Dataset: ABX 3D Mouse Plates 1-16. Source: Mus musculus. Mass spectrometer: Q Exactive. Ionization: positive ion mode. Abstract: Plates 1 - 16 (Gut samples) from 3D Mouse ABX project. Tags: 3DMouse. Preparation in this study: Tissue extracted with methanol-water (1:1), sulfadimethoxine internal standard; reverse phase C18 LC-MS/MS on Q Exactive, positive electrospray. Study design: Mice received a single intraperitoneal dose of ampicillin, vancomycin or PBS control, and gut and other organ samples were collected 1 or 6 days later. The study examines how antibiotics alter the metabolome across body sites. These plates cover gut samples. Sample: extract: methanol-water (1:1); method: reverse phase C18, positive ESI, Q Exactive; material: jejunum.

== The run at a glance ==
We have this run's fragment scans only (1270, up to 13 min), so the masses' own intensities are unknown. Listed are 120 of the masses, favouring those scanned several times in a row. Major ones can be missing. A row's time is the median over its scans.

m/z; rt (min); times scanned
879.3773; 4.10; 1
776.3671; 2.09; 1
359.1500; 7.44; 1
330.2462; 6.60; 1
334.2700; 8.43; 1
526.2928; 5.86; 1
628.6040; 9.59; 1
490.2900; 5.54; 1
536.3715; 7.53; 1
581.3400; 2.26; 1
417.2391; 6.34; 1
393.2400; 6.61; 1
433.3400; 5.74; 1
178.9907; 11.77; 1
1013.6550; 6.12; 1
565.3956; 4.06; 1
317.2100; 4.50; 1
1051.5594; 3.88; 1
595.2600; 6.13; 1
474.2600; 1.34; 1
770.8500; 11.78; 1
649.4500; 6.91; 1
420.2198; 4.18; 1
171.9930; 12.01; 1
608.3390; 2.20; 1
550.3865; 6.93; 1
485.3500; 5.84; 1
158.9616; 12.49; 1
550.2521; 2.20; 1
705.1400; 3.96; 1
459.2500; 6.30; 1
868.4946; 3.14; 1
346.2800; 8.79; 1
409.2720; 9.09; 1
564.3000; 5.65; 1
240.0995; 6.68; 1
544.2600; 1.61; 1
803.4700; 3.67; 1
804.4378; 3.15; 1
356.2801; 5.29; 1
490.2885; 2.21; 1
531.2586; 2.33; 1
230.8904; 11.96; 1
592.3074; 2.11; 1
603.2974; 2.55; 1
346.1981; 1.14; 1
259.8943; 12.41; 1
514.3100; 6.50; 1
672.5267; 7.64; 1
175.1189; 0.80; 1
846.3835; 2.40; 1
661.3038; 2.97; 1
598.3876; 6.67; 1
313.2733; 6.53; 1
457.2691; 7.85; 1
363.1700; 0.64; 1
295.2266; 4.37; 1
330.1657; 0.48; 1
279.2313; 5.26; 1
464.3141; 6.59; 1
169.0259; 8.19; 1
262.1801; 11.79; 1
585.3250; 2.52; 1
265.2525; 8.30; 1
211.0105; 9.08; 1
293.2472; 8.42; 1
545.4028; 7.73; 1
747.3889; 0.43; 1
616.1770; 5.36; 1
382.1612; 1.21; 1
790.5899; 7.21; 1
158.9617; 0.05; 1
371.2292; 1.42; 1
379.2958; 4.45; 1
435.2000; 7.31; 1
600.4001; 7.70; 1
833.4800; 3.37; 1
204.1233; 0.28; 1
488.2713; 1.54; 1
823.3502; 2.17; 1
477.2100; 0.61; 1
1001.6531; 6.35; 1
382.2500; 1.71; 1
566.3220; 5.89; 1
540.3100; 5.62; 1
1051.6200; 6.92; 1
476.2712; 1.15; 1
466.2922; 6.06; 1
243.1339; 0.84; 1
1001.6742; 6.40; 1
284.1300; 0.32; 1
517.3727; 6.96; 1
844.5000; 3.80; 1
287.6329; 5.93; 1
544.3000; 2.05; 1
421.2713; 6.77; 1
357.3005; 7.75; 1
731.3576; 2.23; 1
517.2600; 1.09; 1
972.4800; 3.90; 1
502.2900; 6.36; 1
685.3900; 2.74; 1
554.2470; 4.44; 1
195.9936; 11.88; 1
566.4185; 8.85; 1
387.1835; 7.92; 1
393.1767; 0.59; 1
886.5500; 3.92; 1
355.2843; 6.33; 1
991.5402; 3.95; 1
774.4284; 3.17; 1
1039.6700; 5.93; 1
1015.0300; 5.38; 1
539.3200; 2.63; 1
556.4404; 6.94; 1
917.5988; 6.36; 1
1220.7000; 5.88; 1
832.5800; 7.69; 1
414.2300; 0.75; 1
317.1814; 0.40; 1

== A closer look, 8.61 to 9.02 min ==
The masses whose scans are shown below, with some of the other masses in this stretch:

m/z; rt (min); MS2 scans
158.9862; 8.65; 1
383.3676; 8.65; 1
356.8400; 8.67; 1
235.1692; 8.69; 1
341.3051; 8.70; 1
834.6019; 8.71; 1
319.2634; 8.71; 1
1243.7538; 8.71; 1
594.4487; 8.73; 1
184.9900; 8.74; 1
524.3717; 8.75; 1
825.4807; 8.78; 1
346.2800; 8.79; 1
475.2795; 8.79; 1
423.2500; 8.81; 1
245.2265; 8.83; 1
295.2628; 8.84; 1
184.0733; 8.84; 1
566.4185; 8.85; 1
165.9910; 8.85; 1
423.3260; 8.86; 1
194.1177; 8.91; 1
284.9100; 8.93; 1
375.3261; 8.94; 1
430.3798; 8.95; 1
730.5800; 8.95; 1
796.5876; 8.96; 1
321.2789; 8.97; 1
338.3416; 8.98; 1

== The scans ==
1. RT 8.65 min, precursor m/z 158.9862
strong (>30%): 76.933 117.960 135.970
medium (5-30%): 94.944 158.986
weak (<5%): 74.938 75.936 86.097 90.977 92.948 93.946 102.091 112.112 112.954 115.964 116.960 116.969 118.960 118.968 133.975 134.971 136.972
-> Likely inorganic or metal-containing ion. Estimated probability 0.80.

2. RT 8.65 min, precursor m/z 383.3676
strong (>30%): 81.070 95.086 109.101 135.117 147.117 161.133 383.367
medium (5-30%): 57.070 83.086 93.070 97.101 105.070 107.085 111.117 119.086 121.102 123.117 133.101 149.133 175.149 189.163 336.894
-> The ion is C28H47+. Estimated probability 1.00.
Possible structures (probability): 0.26 Campesterol, CC(C)C(C)CCC(C)C1CCC2C3CC=C4CC(O)CCC4(C)C3CCC12C as [M+H-H2O]+; 0.04 6alpha-hydroxycampestanol, CC(C)C(C)CCC(C)C1CCC2C3CC(O)C4CC(O)CCC4(C)C3CCC12C as [M+H-2H2O]+; 0.70 other
Assigned peaks: 383.367 = precursor; 189.163 = C14H21+; 175.149 = C13H19+; 161.133 = C12H17+; 149.133 = C11H17+; 147.117 = C11H15+; 135.117 = C10H15+; 133.101 = C10H13+; 123.117 = C9H15+; 121.102 = C9H13+; 119.086 = C9H11+; 111.117 = C8H15+; 109.101 = C8H13+; 107.085 = C8H11+; 105.070 = C8H9+; 97.101 = C7H13+; 95.086 = C7H11+; 93.070 = C7H9+; 83.086 = C6H11+; 81.070 = C6H9+; 57.070 = C4H9+

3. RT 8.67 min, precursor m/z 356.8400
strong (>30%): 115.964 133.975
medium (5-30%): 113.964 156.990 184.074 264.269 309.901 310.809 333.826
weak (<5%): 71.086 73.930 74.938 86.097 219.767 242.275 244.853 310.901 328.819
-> Likely inorganic or metal-containing ion. Estimated probability 0.80.

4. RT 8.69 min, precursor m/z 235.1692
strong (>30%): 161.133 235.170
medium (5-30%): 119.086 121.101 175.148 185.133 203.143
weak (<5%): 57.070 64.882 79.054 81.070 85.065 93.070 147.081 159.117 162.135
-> The ion is C15H23O2+. Estimated probability 1.00.
Assigned peaks: 235.170 = precursor; 203.143 = C14H19O+ (loss of CH4O); 185.133 = C14H17+; 175.148 = C13H19+ (loss of C2H4O2); 161.133 = C12H17+ (loss of C3H6O2); 159.117 = C12H15+ (loss of C3H8O2); 147.081 = C10H11O+ (loss of C5H12O); 121.101 = C9H13+; 119.086 = C9H11+; 93.070 = C7H9+; 85.065 = C5H9O+; 81.070 = C6H9+; 79.054 = C6H7+; 57.070 = C4H9+

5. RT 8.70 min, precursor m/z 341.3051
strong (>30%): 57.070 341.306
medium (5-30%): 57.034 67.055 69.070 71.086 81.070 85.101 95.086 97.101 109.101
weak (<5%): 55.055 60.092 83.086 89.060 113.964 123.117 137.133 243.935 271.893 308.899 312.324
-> Probably MG 18:0, C21H42O4, as [M+H-H2O]+. Estimated probability 0.81.
Assigned peaks: 341.306 = precursor; 137.133 = C10H17+; 123.117 = C9H15+; 109.101 = C8H13+; 97.101 = C7H13+; 95.086 = C7H11+; 85.101 = C6H13+; 83.086 = C6H11+; 81.070 = C6H9+; 71.086 = C5H11+; 69.070 = C5H9+; 67.055 = C5H7+; 57.070 = C4H9+; 57.034 = C3H5O+; 55.055 = C4H7+

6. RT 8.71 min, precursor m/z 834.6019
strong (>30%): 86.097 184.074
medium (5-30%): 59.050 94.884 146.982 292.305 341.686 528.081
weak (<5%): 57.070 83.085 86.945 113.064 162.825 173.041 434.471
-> [M+H]+ of PC 40:6, C48H84NO8P. A better scan would help confirm this. Estimated probability 0.91.
Assigned peaks: 434.471 = C30H60N+; 184.074 = C5H15NO4P+; 86.097 = C5H12N+; 83.085 = C6H11+; 59.050 = C3H7O+; 57.070 = C4H9+

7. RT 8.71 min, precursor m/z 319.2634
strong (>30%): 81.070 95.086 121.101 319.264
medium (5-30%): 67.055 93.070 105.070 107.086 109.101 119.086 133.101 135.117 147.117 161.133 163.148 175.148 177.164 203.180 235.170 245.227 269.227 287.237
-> A weak lead: FA 20:3;O methyl ester, C21H36O3, [M+H-H2O]+. Estimated probability 0.74.
Assigned peaks: 319.264 = precursor; 287.237 = C20H31O+ (loss of CH4O); 269.227 = C20H29+; 245.227 = C18H29+ (loss of C3H6O2); 235.170 = C15H23O2+ (loss of C6H12); 203.180 = C15H23+; 177.164 = C13H21+; 175.148 = C13H19+; 163.148 = C12H19+; 161.133 = C12H17+; 147.117 = C11H15+; 135.117 = C10H15+; 133.101 = C10H13+; 121.101 = C9H13+; 119.086 = C9H11+; 109.101 = C8H13+; 107.086 = C8H11+; 105.070 = C8H9+; 95.086 = C7H11+; 93.070 = C7H9+; 81.070 = C6H9+; 67.055 = C5H7+

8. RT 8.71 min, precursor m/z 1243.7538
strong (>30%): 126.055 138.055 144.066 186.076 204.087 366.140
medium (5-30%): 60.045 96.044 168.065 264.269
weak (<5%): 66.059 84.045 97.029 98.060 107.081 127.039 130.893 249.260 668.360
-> [M+H]+ of C60H110N2O24; a weak lead is iGb4Cer t18:0/16:1, CCCCCCC=CCCCCCCCC(=O)NC(COC1OC(CO)C(OC2OC(CO)C(O)C(OC3OC(CO)C(O)C(OC4OC(CO)C(O)C(O)C4NC(C)=O)C3O)C2O)C(O)C1O)C(O)C(O)CCCCCCCCCCCCCC or something close to it. Estimated probability 0.52.
Assigned peaks: 366.140 = C14H24NO10+; 264.269 = C18H34N+; 204.087 = C8H14NO5+; 186.076 = C8H12NO4+; 168.065 = C8H10NO3+; 144.066 = C6H10NO3+; 138.055 = C7H8NO2+; 126.055 = C6H8NO2+; 96.044 = C5H6NO+; 84.045 = C4H6NO+; 60.045 = C2H6NO+

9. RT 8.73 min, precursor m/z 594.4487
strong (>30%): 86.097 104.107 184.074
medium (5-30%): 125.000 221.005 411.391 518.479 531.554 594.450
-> [M+H]+ of LPC 23:0, C31H64NO7P (rule-based lipid annotation).
Assigned peaks: 594.450 = precursor; 184.074 = C5H15NO4P+; 125.000 = C2H6O4P+; 104.107 = C5H14NO+; 86.097 = C5H12N+

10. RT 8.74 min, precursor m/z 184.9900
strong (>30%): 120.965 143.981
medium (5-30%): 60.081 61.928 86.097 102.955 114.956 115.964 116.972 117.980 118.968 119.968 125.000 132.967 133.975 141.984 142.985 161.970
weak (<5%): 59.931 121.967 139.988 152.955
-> Likely inorganic or metal-containing ion. Estimated probability 0.80.

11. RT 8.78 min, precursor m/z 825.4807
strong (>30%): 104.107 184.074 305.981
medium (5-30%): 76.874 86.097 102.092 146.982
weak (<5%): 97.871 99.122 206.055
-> Small ions: 104.107 C5H14NO+, 102.092 C5H12NO+, 86.097 C5H12N+.

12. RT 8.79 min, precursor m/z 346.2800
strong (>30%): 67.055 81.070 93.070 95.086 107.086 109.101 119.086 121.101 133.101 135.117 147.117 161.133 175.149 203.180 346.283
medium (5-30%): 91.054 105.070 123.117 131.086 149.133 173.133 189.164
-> Small ions: 135.117 C10H15+, 133.101 C10H13+, 131.086 C10H11+, 123.117 C9H15+, 121.101 C9H13+, 119.086 C9H11+, 109.101 C8H13+, 107.086 C8H11+, 105.070 C8H9+, 95.086 C7H11+, 93.070 C7H9+, 91.054 C7H7+, 81.070 C6H9+, 67.055 C5H7+.

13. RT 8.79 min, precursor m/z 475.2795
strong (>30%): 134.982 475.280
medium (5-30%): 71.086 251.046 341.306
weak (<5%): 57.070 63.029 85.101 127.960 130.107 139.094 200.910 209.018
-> [M+Na]+ of C22H45O7P; a weak lead is CCCCCCCCCCCCCCCCCC(=O)OCC(O)COP(=O)(O)OC or something close to it. Estimated probability 0.56.
Assigned peaks: 475.280 = precursor; 341.306 = C21H41O3+; 209.018 = C4H11NaO6P+; 134.982 = CH5NaO4P+; 85.101 = C6H13+; 71.086 = C5H11+; 57.070 = C4H9+

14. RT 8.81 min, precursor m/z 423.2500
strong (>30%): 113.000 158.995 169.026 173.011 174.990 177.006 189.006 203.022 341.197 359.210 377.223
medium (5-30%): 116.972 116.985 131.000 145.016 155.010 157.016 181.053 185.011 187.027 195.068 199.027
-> No annotation.

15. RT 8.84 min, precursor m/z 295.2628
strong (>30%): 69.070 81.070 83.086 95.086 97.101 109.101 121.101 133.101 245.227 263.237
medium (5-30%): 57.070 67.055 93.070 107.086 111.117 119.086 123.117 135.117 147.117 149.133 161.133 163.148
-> A weak lead: FA 18:1;O methyl ester, C19H36O3, [M+H-H2O]+. Estimated probability 0.66.
Assigned peaks: 263.237 = C18H31O+ (loss of CH4O); 245.227 = C18H29+; 163.148 = C12H19+; 161.133 = C12H17+; 149.133 = C11H17+; 147.117 = C11H15+; 135.117 = C10H15+; 133.101 = C10H13+; 123.117 = C9H15+; 121.101 = C9H13+; 119.086 = C9H11+; 111.117 = C8H15+; 109.101 = C8H13+; 107.086 = C8H11+; 97.101 = C7H13+; 95.086 = C7H11+; 93.070 = C7H9+; 83.086 = C6H11+; 81.070 = C6H9+; 69.070 = C5H9+; 67.055 = C5H7+; 57.070 = C4H9+

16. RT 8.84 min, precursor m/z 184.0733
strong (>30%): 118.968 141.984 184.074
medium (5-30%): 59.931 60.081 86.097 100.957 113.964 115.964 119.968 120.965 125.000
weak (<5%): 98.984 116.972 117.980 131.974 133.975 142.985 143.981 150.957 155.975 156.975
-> The ion is C5H15NO4P+. Possibly formed in the source. Much of the strong signal is not assigned to this ion.

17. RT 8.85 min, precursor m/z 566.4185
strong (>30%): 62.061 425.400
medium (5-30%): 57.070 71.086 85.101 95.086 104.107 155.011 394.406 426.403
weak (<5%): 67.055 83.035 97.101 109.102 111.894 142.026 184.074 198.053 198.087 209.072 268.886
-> [M+H]+ of LPE 24:0, C29H60NO7P (rule-based lipid annotation).
Assigned peaks: 425.400 = C27H53O3+; 394.406 = C26H52NO+; 155.011 = C3H8O5P+; 97.101 = C7H13+; 95.086 = C7H11+; 85.101 = C6H13+; 71.086 = C5H11+; 62.061 = C2H8NO+; 57.070 = C4H9+

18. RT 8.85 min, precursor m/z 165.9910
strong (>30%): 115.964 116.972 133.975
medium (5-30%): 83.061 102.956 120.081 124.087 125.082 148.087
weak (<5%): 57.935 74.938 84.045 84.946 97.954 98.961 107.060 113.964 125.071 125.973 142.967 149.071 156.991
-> Likely inorganic or metal-containing ion. Estimated probability 0.80.

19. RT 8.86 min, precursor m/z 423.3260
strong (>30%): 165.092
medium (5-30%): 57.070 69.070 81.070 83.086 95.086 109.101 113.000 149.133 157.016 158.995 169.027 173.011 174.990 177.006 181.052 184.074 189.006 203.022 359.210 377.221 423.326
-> The ion is C29H43O2+. Estimated probability 0.99.
Assigned peaks: 423.326 = precursor; 165.092 = C10H13O2+; 149.133 = C11H17+; 109.101 = C8H13+; 95.086 = C7H11+; 83.086 = C6H11+; 81.070 = C6H9+; 69.070 = C5H9+; 57.070 = C4H9+

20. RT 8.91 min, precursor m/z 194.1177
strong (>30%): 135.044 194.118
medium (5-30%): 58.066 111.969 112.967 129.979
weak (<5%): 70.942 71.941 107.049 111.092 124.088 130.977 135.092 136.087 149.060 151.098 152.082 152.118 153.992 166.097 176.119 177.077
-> C11H16NO2+; most likely C11H16NO2 as [M]+. No structure assigned. Estimated probability 0.72.
Possible structures for C11H16NO2 [M]+ (probability): 0.49 (4-carboxyphenyl)methyl-trimethylazanium, C[N+](C)(C)Cc1ccc(C(=O)O)cc1; 0.51 other
Assigned peaks: 194.118 = precursor; 135.044 = C8H7O2+ (loss of C3H9N); 58.066 = C3H8N+

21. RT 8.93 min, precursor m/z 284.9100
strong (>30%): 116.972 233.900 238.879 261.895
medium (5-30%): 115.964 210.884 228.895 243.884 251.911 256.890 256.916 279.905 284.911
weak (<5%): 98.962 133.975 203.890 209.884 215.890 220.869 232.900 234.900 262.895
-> Likely inorganic or metal-containing ion. Estimated probability 0.80.

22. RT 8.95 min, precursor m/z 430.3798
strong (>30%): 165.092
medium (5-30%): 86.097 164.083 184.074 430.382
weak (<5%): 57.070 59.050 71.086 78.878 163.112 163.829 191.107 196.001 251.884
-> Small ions: 165.092 C10H13O2+, 86.097 C5H12N+.

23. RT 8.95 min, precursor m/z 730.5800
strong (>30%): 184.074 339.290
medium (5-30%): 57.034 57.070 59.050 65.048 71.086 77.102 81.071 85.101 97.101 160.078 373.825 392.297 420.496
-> Small ions: 97.101 C7H13+, 85.101 C6H13+, 81.071 C6H9+, 71.086 C5H11+, 59.050 C3H7O+, 57.070 C4H9+, 57.034 C3H5O+. Tentative formulas, best first: C41H80NO9+, score 0.30.

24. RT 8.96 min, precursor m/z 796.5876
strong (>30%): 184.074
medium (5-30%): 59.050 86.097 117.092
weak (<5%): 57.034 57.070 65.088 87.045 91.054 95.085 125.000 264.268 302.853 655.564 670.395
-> Tentative composition C45H83NO8P+. A better scan would help confirm this. Estimated probability 0.88.
Assigned peaks: 655.564 = C43H75O4+; 184.074 = C5H15NO4P+; 117.092 = C6H13O2+; 86.097 = C5H12N+; 59.050 = C3H7O+

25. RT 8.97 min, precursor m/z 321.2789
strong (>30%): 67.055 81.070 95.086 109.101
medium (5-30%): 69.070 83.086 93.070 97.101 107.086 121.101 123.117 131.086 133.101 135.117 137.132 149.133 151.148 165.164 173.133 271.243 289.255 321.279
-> A weak lead: FA 20:2;O methyl ester, C21H38O3, [M+H-H2O]+. Estimated probability 0.85.
Assigned peaks: 321.279 = precursor; 271.243 = C20H31+; 173.133 = C13H17+; 165.164 = C12H21+; 151.148 = C11H19+; 149.133 = C11H17+; 137.132 = C10H17+; 135.117 = C10H15+; 133.101 = C10H13+; 131.086 = C10H11+; 123.117 = C9H15+; 121.101 = C9H13+; 109.101 = C8H13+; 107.086 = C8H11+; 97.101 = C7H13+; 95.086 = C7H11+; 93.070 = C7H9+; 83.086 = C6H11+; 81.070 = C6H9+; 69.070 = C5H9+; 67.055 = C5H7+

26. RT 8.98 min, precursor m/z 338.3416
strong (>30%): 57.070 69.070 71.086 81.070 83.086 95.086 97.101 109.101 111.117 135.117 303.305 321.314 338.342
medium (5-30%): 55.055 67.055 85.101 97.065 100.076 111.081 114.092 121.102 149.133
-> C22H44NO+; most likely C22H43NO as [M+H]+. No structure assigned. Estimated probability 0.95.
Assigned peaks: 338.342 = precursor; 321.314 = C22H41O+ (loss of NH3); 303.305 = C22H39+ (loss of H2O + NH3); 149.133 = C11H17+; 135.117 = C10H15+; 121.102 = C9H13+; 114.092 = C6H12NO+; 111.117 = C8H15+; 111.081 = C7H11O+; 109.101 = C8H13+; 100.076 = C5H10NO+; 97.101 = C7H13+; 97.065 = C6H9O+; 95.086 = C7H11+; 85.101 = C6H13+; 83.086 = C6H11+; 81.070 = C6H9+; 71.086 = C5H11+; 69.070 = C5H9+; 67.055 = C5H7+; 57.070 = C4H9+; 55.055 = C4H7+

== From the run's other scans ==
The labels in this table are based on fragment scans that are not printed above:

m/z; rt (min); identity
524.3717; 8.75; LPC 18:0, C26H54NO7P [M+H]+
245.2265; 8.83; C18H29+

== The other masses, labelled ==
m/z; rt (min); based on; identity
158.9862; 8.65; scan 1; probably an inorganic or metal-containing ion
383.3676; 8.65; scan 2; C28H47+
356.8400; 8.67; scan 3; probably an inorganic or metal-containing ion
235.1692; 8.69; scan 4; C15H23O2+
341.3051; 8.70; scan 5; likely MG 18:0, C21H42O4 [M+H-H2O]+
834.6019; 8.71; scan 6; likely PC 40:6, C48H84NO8P [M+H]+
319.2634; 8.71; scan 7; tentatively FA 20:3;O methyl ester, C21H36O3 [M+H-H2O]+
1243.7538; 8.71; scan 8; tentatively iGb4Cer t18:0/16:1 or an isomer, C60H110N2O24 [M+H]+
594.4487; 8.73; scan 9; LPC 23:0, C31H64NO7P [M+H]+
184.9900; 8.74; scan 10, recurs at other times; probably an inorganic or metal-containing ion (perhaps background, or a peak's tail)
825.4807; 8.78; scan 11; unassigned
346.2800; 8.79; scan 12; unassigned
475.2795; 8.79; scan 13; tentatively CCCCCCCCCCCCCCCCCC(=O)OCC(O)COP(=O)(O)OC or an isomer, C22H45O7P [M+Na]+
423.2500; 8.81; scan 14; unassigned
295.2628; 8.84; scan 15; tentatively FA 18:1;O methyl ester, C19H36O3 [M+H-H2O]+
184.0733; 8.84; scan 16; probably C5H15NO4P+ (the spectrum may be mixed)
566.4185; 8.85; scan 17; LPE 24:0, C29H60NO7P [M+H]+
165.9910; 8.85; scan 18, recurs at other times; probably an inorganic or metal-containing ion (perhaps background, or a peak's tail)
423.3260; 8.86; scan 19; C29H43O2+
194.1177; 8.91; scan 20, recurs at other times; probably C11H16NO2 [M]+ (perhaps background, or a peak's tail)
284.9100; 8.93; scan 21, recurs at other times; probably an inorganic or metal-containing ion (perhaps background, or a peak's tail)
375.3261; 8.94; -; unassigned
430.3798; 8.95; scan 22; unassigned
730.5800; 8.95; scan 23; unassigned
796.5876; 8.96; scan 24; tentatively C45H83NO8P+
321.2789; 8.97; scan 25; tentatively FA 20:2;O methyl ester, C21H38O3 [M+H-H2O]+
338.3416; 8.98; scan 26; probably C22H43NO [M+H]+